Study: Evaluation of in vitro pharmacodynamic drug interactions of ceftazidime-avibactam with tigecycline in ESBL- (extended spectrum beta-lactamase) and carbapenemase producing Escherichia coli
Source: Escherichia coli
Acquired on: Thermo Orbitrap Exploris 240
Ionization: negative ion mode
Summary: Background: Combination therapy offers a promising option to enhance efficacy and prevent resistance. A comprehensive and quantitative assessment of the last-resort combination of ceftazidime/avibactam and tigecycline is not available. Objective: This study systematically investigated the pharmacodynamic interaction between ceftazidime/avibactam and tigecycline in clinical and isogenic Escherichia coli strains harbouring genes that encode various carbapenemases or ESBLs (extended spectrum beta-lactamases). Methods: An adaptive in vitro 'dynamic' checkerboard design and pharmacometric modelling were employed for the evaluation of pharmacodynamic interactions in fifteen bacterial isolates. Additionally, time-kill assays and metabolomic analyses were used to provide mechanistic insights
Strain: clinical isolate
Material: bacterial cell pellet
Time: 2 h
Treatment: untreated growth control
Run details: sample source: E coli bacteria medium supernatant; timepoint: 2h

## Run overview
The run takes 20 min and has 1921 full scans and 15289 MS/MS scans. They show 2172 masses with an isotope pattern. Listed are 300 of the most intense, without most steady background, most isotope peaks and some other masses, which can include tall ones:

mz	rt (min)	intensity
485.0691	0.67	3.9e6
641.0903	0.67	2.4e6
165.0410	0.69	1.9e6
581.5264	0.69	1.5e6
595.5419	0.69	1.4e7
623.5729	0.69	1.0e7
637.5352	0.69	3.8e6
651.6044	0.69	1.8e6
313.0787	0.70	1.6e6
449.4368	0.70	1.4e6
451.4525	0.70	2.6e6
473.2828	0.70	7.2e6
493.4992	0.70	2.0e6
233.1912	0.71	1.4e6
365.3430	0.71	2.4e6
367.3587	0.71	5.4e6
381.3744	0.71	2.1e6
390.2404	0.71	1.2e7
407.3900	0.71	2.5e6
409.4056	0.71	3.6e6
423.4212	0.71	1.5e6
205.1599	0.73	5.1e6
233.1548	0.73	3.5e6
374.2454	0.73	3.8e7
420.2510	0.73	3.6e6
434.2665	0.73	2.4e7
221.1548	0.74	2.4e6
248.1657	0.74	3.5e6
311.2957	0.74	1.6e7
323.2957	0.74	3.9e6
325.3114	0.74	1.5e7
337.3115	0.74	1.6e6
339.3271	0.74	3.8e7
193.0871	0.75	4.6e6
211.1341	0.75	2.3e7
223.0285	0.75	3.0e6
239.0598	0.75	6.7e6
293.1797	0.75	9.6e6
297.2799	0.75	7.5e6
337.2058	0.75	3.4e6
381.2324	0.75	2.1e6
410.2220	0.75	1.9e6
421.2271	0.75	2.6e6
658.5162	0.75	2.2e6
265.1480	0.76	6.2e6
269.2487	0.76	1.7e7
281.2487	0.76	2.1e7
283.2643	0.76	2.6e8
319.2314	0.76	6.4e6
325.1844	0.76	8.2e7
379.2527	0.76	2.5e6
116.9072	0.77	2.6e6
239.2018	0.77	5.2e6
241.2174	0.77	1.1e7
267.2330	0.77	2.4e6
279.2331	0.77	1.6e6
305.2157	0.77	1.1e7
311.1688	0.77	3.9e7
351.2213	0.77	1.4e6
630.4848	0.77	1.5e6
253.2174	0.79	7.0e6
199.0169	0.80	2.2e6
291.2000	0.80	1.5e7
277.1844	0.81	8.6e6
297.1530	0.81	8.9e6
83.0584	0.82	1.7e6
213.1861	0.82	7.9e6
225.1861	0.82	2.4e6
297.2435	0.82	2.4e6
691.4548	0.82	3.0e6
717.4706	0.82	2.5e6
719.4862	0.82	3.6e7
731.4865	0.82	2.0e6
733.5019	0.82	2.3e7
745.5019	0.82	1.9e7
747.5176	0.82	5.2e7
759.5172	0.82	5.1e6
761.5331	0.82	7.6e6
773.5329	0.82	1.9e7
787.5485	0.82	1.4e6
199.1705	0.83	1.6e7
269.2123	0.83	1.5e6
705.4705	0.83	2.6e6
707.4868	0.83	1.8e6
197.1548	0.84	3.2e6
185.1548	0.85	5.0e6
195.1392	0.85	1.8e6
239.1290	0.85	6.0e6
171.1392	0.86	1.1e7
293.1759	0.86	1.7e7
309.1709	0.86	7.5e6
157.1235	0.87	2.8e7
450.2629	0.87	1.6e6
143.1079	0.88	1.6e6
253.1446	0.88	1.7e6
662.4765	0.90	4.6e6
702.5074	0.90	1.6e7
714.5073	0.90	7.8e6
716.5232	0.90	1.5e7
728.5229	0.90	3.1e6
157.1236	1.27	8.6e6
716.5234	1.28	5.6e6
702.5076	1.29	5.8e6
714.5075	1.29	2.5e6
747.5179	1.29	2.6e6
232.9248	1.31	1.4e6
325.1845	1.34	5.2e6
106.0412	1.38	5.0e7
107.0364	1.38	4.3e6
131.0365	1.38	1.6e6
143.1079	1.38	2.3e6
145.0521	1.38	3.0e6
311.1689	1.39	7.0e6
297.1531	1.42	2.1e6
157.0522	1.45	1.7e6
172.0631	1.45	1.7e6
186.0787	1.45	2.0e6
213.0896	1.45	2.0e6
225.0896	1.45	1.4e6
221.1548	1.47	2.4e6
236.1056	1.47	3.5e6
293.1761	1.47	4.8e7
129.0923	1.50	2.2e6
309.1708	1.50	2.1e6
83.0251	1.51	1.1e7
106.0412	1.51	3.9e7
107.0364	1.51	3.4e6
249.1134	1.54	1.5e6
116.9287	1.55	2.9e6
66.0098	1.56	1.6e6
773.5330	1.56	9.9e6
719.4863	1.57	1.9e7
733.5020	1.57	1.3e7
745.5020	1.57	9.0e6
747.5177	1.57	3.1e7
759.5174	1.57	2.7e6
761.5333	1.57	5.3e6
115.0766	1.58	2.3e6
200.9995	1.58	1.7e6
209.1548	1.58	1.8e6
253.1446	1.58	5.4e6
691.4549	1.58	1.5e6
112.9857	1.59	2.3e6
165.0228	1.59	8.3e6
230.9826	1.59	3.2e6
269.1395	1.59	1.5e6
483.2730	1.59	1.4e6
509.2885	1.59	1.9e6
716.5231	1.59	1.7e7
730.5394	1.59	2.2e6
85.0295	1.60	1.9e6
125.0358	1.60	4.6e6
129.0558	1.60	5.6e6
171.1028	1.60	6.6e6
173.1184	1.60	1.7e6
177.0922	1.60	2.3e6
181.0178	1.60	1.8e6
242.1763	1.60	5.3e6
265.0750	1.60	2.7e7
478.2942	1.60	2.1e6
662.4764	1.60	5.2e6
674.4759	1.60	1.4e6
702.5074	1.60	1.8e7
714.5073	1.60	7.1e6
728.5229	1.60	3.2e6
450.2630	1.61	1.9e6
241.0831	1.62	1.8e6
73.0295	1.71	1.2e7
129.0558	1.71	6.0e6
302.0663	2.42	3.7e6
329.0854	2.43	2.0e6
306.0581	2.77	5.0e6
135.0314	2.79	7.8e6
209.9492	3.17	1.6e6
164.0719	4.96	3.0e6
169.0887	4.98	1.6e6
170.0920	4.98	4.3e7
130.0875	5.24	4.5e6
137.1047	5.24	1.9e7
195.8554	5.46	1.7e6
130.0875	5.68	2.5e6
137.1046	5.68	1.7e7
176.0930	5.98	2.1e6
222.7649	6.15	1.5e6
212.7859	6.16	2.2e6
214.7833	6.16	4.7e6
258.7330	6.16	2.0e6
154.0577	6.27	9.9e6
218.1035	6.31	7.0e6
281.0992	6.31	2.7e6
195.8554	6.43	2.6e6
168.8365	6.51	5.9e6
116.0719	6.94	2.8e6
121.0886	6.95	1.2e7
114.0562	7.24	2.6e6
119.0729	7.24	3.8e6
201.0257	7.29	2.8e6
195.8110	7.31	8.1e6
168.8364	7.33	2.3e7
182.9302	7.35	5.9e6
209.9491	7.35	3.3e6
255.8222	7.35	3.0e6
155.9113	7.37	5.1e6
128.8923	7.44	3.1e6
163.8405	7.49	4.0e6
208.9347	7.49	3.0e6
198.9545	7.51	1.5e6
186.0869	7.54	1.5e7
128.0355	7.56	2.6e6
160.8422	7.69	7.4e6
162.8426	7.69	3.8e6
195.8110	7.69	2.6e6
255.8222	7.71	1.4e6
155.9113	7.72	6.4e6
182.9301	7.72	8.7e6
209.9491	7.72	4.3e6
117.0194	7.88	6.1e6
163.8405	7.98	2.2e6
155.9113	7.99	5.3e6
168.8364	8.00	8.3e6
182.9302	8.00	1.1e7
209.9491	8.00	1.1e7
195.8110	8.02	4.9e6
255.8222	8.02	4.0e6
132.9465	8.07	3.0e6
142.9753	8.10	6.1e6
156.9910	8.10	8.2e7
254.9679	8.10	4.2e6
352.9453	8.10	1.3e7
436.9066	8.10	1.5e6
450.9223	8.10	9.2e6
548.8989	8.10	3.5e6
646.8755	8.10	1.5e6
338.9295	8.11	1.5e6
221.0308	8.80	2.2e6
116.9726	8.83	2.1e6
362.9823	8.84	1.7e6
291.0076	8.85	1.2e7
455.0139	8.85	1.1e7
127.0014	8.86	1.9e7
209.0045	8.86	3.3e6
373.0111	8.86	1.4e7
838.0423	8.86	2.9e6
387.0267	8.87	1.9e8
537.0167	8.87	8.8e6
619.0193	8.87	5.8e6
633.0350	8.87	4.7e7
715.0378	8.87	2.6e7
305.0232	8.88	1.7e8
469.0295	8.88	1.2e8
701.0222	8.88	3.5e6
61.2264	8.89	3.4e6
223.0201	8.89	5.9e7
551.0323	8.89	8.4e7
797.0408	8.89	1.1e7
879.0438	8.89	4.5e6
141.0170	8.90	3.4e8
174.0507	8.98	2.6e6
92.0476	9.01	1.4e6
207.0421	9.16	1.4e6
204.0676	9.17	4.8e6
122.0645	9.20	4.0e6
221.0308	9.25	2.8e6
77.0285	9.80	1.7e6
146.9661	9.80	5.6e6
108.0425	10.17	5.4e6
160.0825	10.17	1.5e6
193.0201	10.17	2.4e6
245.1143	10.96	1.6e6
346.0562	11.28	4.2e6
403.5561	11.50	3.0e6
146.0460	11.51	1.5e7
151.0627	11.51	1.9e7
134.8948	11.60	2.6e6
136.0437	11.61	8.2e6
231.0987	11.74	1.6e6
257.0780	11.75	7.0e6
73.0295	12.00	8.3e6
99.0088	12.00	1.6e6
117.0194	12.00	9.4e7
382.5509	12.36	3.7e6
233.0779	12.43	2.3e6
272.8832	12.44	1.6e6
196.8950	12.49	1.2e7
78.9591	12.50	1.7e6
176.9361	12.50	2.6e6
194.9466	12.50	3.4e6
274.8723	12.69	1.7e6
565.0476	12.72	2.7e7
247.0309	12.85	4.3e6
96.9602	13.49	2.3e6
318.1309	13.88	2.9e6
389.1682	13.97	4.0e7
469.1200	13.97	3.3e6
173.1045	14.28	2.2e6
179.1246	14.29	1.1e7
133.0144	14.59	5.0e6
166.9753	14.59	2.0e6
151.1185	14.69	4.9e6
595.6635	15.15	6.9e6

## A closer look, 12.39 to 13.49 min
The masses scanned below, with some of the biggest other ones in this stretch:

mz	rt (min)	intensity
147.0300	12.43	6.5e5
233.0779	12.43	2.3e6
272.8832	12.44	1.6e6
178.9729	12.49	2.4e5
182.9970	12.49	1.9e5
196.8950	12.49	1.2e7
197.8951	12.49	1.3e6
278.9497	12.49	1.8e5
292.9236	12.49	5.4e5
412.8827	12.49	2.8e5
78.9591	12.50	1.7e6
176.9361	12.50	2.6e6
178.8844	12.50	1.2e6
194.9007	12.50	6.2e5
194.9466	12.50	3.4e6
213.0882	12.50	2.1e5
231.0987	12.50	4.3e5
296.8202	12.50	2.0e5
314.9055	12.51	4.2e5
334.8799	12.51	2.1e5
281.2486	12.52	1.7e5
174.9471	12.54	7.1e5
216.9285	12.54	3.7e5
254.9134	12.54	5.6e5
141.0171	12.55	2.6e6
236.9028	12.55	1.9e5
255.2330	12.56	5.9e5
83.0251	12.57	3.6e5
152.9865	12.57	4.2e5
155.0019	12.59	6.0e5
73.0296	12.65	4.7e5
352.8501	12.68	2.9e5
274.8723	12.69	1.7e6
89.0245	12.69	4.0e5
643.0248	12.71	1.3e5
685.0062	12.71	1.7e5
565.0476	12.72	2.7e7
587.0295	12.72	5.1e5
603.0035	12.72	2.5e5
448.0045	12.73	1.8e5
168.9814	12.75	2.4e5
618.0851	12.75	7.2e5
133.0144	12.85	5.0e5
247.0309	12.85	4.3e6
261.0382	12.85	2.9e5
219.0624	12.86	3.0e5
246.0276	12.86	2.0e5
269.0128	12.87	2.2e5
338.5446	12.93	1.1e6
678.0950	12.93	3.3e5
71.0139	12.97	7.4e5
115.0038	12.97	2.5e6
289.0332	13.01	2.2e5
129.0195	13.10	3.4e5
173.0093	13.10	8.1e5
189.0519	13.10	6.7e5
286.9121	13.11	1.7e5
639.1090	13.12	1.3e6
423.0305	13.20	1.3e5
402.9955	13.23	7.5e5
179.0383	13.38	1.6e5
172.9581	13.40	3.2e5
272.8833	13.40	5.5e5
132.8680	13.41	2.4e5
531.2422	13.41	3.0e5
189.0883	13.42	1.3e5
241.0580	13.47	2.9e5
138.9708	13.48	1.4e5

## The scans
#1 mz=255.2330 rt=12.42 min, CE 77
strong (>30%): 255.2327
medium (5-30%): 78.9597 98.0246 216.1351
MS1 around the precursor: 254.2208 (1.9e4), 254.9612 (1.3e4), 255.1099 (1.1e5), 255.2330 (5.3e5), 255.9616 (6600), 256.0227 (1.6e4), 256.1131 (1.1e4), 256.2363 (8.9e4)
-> Composition C16H31O2-; not identified further.

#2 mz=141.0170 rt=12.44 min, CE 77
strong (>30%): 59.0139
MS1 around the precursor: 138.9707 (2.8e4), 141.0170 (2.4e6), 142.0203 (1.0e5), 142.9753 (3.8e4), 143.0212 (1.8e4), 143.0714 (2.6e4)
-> Best ion formula, uncertain: C4H6NaO4-. This ion alone may not settle the call.
Peaks:
59.0139: C2H3O2- loss of C2H3NaO2

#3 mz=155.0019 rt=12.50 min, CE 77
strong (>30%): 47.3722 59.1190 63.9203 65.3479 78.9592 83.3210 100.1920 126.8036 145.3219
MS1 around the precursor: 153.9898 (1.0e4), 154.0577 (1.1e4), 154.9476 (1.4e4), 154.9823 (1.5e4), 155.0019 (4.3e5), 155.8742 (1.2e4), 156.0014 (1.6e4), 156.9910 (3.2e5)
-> Best ion formula, uncertain: C3H7O5S-. This scan alone may not settle the call. Much of the strong signal is not assigned to this ion.

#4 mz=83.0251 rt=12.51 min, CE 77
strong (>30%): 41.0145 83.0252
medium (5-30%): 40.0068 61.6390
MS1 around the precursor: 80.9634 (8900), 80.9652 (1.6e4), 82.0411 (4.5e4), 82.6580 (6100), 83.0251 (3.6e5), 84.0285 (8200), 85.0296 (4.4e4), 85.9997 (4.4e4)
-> Likely formula C3H4N2O ([M-H]-, ion C3H3N2O-).
Chance of each structure for C3H4N2O [M-H]-:
N-cyanoacetamide, CC(=O)NC#N (17%)
5-methyl-1,2,4-oxadiazole, Cc1ncno1 (4%)
not listed (79%)

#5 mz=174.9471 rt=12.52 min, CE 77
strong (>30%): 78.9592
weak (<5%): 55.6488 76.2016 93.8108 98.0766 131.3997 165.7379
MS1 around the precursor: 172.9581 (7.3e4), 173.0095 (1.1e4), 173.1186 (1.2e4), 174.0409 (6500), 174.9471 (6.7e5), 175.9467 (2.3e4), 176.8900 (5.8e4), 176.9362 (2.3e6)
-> Best ion formula, uncertain: CH4O6PS-. This scan alone may not settle the call.
Peaks:
78.9592: O3P- loss of CH4O3S

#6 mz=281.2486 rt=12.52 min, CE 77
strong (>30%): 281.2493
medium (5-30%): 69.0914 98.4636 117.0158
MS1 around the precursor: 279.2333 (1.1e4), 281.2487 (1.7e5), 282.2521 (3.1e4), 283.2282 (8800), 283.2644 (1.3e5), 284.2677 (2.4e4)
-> Composition C18H33O2-; not identified further. This scan alone may not settle the call.

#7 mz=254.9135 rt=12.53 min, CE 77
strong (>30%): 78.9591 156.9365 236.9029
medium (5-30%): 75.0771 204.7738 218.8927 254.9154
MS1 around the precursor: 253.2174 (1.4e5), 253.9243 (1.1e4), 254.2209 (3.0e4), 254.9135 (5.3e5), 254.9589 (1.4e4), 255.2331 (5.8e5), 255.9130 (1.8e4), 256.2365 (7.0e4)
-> Likely inorganic or metal-containing ion. The spectrum may be mixed.

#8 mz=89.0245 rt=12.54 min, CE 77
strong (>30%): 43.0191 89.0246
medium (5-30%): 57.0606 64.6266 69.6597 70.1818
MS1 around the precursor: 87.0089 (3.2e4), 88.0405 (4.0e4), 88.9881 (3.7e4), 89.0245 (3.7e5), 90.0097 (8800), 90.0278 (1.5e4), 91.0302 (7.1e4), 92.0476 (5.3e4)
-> Composition C3H5O3-; not identified further. This scan alone may not settle the call.
Peaks:
89.0246: C3H5O3- (precursor)
43.0191: C2H3O- loss of CH2O2

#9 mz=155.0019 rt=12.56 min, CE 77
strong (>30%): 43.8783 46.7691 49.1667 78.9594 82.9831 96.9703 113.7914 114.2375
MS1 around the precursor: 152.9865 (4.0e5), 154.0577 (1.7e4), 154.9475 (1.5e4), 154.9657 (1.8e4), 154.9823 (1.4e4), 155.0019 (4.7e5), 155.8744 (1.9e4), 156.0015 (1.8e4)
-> Best ion formula, uncertain: C3H7O5S-. This scan alone may not settle the call. Much of the strong signal is not assigned to this ion.

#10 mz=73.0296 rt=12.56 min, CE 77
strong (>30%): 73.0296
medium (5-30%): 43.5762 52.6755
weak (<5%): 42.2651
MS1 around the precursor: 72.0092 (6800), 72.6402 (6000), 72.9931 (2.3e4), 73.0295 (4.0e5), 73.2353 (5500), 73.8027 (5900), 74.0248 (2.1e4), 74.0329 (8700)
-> Composition C3H5O2-; not identified further. This scan alone may not settle the call.

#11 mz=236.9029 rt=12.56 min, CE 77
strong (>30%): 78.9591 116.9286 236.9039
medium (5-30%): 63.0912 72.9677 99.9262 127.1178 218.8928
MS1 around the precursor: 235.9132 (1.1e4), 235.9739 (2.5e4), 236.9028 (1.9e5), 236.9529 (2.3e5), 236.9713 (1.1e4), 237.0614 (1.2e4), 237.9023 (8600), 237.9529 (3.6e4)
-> Likely inorganic or metal-containing ion. The spectrum may be mixed.

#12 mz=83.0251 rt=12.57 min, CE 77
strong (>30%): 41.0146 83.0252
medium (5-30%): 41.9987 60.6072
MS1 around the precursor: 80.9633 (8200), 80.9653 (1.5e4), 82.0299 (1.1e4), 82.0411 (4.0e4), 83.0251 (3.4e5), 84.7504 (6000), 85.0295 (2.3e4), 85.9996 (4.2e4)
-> Likely formula C3H4N2O ([M-H]-, ion C3H3N2O-).
Chance of each structure for C3H4N2O [M-H]-:
N-cyanoacetamide, CC(=O)NC#N (35%)
not listed (65%)
Peaks:
83.0252: C3H3N2O- (precursor)
41.9987: CNO- loss of C2H3N

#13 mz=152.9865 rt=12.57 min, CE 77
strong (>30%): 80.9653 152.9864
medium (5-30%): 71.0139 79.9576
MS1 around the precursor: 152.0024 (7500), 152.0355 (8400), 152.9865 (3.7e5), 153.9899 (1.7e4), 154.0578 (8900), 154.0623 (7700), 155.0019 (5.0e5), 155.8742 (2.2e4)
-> [M-H]- of C3H6O5S; best candidate, uncertain: 3-Sulfopropanoic acid, O=C(O)CCS(=O)(=O)O. Likely class: Organic sulfonic acids and derivatives.
Chance of each structure for C3H6O5S [M-H]-:
3-Sulfopropanoic acid, O=C(O)CCS(=O)(=O)O (58%)
3-hydroxy-2-oxopropane-1-sulfonic acid, O=C(CO)CS(=O)(=O)O (5%)
not listed (37%)
Peaks:
152.9864: C3H5O5S- (precursor)
80.9653: HO3S- loss of C3H4O2
71.0139: C3H3O2- loss of H2O3S

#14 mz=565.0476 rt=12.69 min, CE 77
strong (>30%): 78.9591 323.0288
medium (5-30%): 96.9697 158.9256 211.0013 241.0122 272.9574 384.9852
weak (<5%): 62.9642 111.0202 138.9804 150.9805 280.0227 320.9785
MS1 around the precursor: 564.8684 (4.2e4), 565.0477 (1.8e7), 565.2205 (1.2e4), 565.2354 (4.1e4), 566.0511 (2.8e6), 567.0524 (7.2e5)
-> Neutral formula C15H24N2O17P2 ([M-H]-); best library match Uridine diphosphate glucose, SMILES O=c1ccn(C2OC(COP(=O)(O)OP(=O)(O)OC3OC(CO)C(O)C(O)C3O)C(O)C2O)c(=O)[nH]1. No standard was run, so an isomer is possible. Class: Pyrimidine nucleotides.
Peaks:
384.9852: C9H11N2O11P2- loss of C6H12O6
323.0288: C9H12N2O9P-
320.9785: C6H11O11P2-
280.0227: C8H11NO8P-
272.9574: C5H7O9P2-
241.0122: C6H10O8P-
211.0013: C5H8O7P-
150.9805: C3H4O5P-
138.9804: C2H4O5P-
111.0202: C4H3N2O2-
96.9697: H2O4P-
78.9591: O3P-

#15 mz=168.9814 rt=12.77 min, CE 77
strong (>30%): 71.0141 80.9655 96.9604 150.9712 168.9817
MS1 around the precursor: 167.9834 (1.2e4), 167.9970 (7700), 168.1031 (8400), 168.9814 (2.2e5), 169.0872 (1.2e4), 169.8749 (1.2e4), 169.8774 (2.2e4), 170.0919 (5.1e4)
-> Composition C3H5O6S-; not identified further.
Peaks:
168.9817: C3H5O6S- (precursor)
150.9712: C3H3O5S- loss of H2O
96.9604: HO4S- loss of C3H4O2
80.9655: HO3S- loss of C3H4O3
71.0141: C3H3O2- loss of H2O4S

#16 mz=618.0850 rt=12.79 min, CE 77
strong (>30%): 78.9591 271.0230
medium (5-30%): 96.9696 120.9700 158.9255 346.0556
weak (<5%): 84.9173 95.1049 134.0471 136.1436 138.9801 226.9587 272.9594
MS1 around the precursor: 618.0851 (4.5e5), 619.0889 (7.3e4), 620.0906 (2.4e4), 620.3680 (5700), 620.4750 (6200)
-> Composition C17H26N5O16P2-; not identified further. Likely class: Purine nucleotides.
Peaks:
138.9801: C2H4O5P-
134.0471: C5H4N5-
120.9700: C2H2O4P-
96.9696: H2O4P-
78.9591: O3P-

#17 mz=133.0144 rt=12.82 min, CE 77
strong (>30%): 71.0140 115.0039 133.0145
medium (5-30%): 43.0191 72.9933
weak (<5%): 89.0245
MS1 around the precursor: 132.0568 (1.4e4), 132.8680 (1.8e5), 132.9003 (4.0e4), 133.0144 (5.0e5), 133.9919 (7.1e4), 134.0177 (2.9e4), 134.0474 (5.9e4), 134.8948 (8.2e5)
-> Malic acid, C4H6O5, [M-H]-, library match (level 2). SMILES O=C(O)CC(O)C(=O)O Regioisomers cannot be ruled out by MS2. Compound class: Organic acids and derivatives > Hydroxy acids and derivatives.
Peaks:
133.0145: C4H5O5- (precursor)
115.0039: C4H3O4- loss of H2O
89.0245: C3H5O3- loss of CO2
72.9933: C2HO3- loss of C2H4O2
71.0140: C3H3O2- loss of CH2O3
43.0191: C2H3O- loss of C2H2O4

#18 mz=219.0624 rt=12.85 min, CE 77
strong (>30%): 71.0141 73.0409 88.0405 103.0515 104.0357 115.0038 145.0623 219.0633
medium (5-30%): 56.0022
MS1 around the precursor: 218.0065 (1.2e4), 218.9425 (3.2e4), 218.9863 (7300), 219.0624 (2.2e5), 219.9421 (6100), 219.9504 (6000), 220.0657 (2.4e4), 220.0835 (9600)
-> Composition C7H11N2O6-; not identified further. Likely class: Carboxylic acids and derivatives.
Peaks:
219.0633: C7H11N2O6- (precursor)
145.0623: C5H9N2O3- loss of C2H2O3
115.0038: C4H3O4- loss of C3H8N2O2
104.0357: C3H6NO3- loss of C4H5NO3
103.0515: C3H7N2O2- loss of C4H4O4
88.0405: C3H6NO2- loss of C4H5NO4
73.0409: C2H5N2O- loss of C5H6O5
71.0141: C3H3O2- loss of C4H8N2O4

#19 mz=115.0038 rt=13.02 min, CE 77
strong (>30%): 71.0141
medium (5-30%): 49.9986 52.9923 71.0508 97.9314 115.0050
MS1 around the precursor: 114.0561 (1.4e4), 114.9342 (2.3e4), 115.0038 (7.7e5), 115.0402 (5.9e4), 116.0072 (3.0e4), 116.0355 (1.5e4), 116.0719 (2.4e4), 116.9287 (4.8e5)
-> Composition C4H3O4-; not identified further. Possibly formed in the source.
Peaks:
115.0050: C4H3O4- (precursor)
71.0141: C3H3O2- loss of CO2

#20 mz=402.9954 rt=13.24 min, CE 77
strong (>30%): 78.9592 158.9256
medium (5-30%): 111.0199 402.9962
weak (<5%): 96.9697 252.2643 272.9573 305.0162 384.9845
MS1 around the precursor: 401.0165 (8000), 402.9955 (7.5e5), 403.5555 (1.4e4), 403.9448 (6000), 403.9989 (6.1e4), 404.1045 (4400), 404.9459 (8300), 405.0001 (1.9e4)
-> Level 2: Uridine 5'-diphosphate | C9H14N2O12P2 | [M-H]- | O=c1ccn(C2OC(COP(=O)(O)OP(=O)(O)O)C(O)C2O)c(=O)[nH]1. Compound class: Nucleosides, nucleotides, and analogues > Pyrimidine nucleotides.
Peaks:
402.9962: C9H13N2O12P2- (precursor)
272.9573: C5H7O9P2- loss of C4H6N2O3
111.0199: C4H3N2O2- (piece *n1ccc(=O)[nH]c1=O)
96.9697: H2O4P- dihydrogen phosphate
78.9592: O3P- metaphosphate

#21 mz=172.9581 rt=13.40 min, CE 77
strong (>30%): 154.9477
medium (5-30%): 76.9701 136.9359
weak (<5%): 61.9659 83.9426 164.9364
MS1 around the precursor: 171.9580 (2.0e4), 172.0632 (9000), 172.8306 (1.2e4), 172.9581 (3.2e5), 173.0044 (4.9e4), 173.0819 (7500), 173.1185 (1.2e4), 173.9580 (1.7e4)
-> Best ion formula, uncertain: C2H5O5S2-. This scan alone may not settle the call.
Peaks:
154.9477: C2H3O4S2- loss of H2O
76.9701: CHO2S- loss of CH4O3S

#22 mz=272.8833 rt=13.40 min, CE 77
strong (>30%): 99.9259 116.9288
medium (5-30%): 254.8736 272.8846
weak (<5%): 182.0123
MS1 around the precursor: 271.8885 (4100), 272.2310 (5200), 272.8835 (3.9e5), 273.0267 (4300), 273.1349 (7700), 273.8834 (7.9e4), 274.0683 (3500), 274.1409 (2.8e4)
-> Likely inorganic or metal-containing ion. This scan alone may not settle the call.

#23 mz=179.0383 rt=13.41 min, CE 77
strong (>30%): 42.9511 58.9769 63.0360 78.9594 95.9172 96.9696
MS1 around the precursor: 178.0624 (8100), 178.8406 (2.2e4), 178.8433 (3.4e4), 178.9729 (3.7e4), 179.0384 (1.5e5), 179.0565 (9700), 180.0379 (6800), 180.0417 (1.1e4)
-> Likely inorganic or metal-containing ion.

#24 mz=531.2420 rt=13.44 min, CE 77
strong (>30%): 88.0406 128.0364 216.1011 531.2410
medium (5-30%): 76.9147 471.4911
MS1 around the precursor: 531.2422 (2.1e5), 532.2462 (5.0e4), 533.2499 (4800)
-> Likely formula C21H36N6O10 ([M-H]-, ion C21H35N6O10-). Likely class: Carboxylic acids and derivatives. This scan alone may not settle the call.
Chance of each structure for C21H36N6O10 [M-H]-:
CC(N)C(=O)NC(CCC(=O)NC(CCCC(N)C(=O)O)C(=O)NC(C)C(=O)NC(C)C(=O)O)C(=O)O (15%)
not listed (85%)
Peaks:
531.2410: C21H35N6O10- (precursor)
128.0364: C5H6NO3-
88.0406: C3H6NO2-

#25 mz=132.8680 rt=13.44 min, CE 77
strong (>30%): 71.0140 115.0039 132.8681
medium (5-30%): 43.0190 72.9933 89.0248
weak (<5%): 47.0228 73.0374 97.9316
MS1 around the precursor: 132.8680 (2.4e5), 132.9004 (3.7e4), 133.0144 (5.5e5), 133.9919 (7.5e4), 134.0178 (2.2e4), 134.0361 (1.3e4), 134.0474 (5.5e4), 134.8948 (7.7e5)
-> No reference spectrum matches. No formula scored well. The spectrum may be mixed.

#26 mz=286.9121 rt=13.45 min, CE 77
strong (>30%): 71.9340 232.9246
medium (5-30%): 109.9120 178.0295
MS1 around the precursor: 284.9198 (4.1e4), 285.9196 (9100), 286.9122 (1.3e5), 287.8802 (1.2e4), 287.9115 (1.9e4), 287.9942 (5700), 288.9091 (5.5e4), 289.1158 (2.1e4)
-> Likely inorganic or metal-containing ion.

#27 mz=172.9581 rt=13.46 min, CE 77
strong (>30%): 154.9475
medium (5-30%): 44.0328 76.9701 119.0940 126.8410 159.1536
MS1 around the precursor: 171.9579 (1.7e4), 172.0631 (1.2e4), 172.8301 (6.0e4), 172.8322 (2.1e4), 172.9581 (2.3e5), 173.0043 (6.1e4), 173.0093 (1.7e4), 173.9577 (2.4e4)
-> Likely inorganic or metal-containing ion.

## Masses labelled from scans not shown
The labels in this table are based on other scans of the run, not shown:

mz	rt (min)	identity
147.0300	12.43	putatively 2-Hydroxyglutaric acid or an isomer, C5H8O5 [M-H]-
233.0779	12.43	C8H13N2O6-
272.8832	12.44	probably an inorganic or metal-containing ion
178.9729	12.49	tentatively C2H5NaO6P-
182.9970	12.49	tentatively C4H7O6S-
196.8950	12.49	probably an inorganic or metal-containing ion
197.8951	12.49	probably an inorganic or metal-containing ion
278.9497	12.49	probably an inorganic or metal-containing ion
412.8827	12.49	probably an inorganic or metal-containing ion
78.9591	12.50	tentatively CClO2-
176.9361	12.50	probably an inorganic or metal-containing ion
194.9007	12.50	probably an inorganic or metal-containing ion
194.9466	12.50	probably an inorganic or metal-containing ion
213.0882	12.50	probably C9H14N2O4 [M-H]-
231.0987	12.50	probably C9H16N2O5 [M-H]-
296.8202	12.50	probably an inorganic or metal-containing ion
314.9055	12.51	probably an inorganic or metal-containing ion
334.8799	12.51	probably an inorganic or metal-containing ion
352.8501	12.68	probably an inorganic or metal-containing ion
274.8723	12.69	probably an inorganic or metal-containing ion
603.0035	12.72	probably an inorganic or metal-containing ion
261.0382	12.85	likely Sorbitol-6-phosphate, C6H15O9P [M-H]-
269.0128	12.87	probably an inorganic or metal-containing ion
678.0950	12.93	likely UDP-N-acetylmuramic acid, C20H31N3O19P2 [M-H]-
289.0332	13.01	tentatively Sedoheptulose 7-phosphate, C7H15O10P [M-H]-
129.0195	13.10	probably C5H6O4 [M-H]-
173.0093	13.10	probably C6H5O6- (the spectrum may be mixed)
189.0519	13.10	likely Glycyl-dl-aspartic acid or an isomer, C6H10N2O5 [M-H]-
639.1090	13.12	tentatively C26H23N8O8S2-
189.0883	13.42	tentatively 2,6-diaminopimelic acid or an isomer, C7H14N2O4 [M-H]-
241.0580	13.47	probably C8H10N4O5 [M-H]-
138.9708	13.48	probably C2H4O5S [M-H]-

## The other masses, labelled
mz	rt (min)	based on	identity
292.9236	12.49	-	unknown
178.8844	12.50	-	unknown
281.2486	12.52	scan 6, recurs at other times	probably C18H33O2- (perhaps background, or a peak's tail)
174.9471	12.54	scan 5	tentatively CH4O6PS-
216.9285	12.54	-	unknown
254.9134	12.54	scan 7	probably an inorganic or metal-containing ion
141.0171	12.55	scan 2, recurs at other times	tentatively C4H6NaO4- (perhaps background, or a peak's tail)
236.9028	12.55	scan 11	probably an inorganic or metal-containing ion
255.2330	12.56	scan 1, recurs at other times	probably C16H31O2- (perhaps background, or a peak's tail)
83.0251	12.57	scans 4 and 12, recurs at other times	probably C3H4N2O [M-H]- (perhaps background, or a peak's tail)
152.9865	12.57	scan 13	tentatively 3-Sulfopropanoic acid, C3H6O5S [M-H]-
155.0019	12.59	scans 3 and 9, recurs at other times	tentatively C3H7O5S- (the spectrum may be mixed) (perhaps background, or a peak's tail)
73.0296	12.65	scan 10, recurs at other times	probably C3H5O2- (perhaps background, or a peak's tail)
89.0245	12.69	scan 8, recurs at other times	probably C3H5O3- (perhaps background, or a peak's tail)
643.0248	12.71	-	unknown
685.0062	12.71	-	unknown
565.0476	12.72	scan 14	putatively Uridine diphosphate glucose or an isomer, C15H24N2O17P2 [M-H]-
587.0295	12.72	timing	probably [M+Na-2H]- of the molecule that gives 565.0476 (putatively Uridine diphosphate glucose or an isomer)
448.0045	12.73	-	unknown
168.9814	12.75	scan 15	C3H5O6S-
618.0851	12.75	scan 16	C17H26N5O16P2-
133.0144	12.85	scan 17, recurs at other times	putatively Malic acid, C4H6O5 [M-H]- (perhaps background, or a peak's tail)
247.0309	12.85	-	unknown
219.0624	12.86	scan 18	C7H11N2O6-
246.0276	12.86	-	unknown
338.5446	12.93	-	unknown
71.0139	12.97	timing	probably an in-source fragment of the molecule that gives 115.0038 (C4H3O4-)
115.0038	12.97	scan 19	C4H3O4-
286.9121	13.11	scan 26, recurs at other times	probably an inorganic or metal-containing ion (perhaps background, or a peak's tail)
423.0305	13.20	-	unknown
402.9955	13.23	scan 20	putatively Uridine 5'-diphosphate, C9H14N2O12P2 [M-H]-
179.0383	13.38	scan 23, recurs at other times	probably an inorganic or metal-containing ion (perhaps background, or a peak's tail)
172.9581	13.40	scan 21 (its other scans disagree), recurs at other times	tentatively C2H5O5S2- (perhaps background, or a peak's tail)
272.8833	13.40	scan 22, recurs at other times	probably an inorganic or metal-containing ion (perhaps background, or a peak's tail)
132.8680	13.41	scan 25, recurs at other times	unknown (perhaps background, or a peak's tail)
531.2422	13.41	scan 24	probably C21H36N6O10 [M-H]-

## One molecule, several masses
- At 12.72 min, 2 masses probably come from one molecule, putatively Uridine diphosphate glucose or an isomer (C15H24N2O17P2): 565.0476 [M-H]- and 587.0295 [M+Na-2H]-.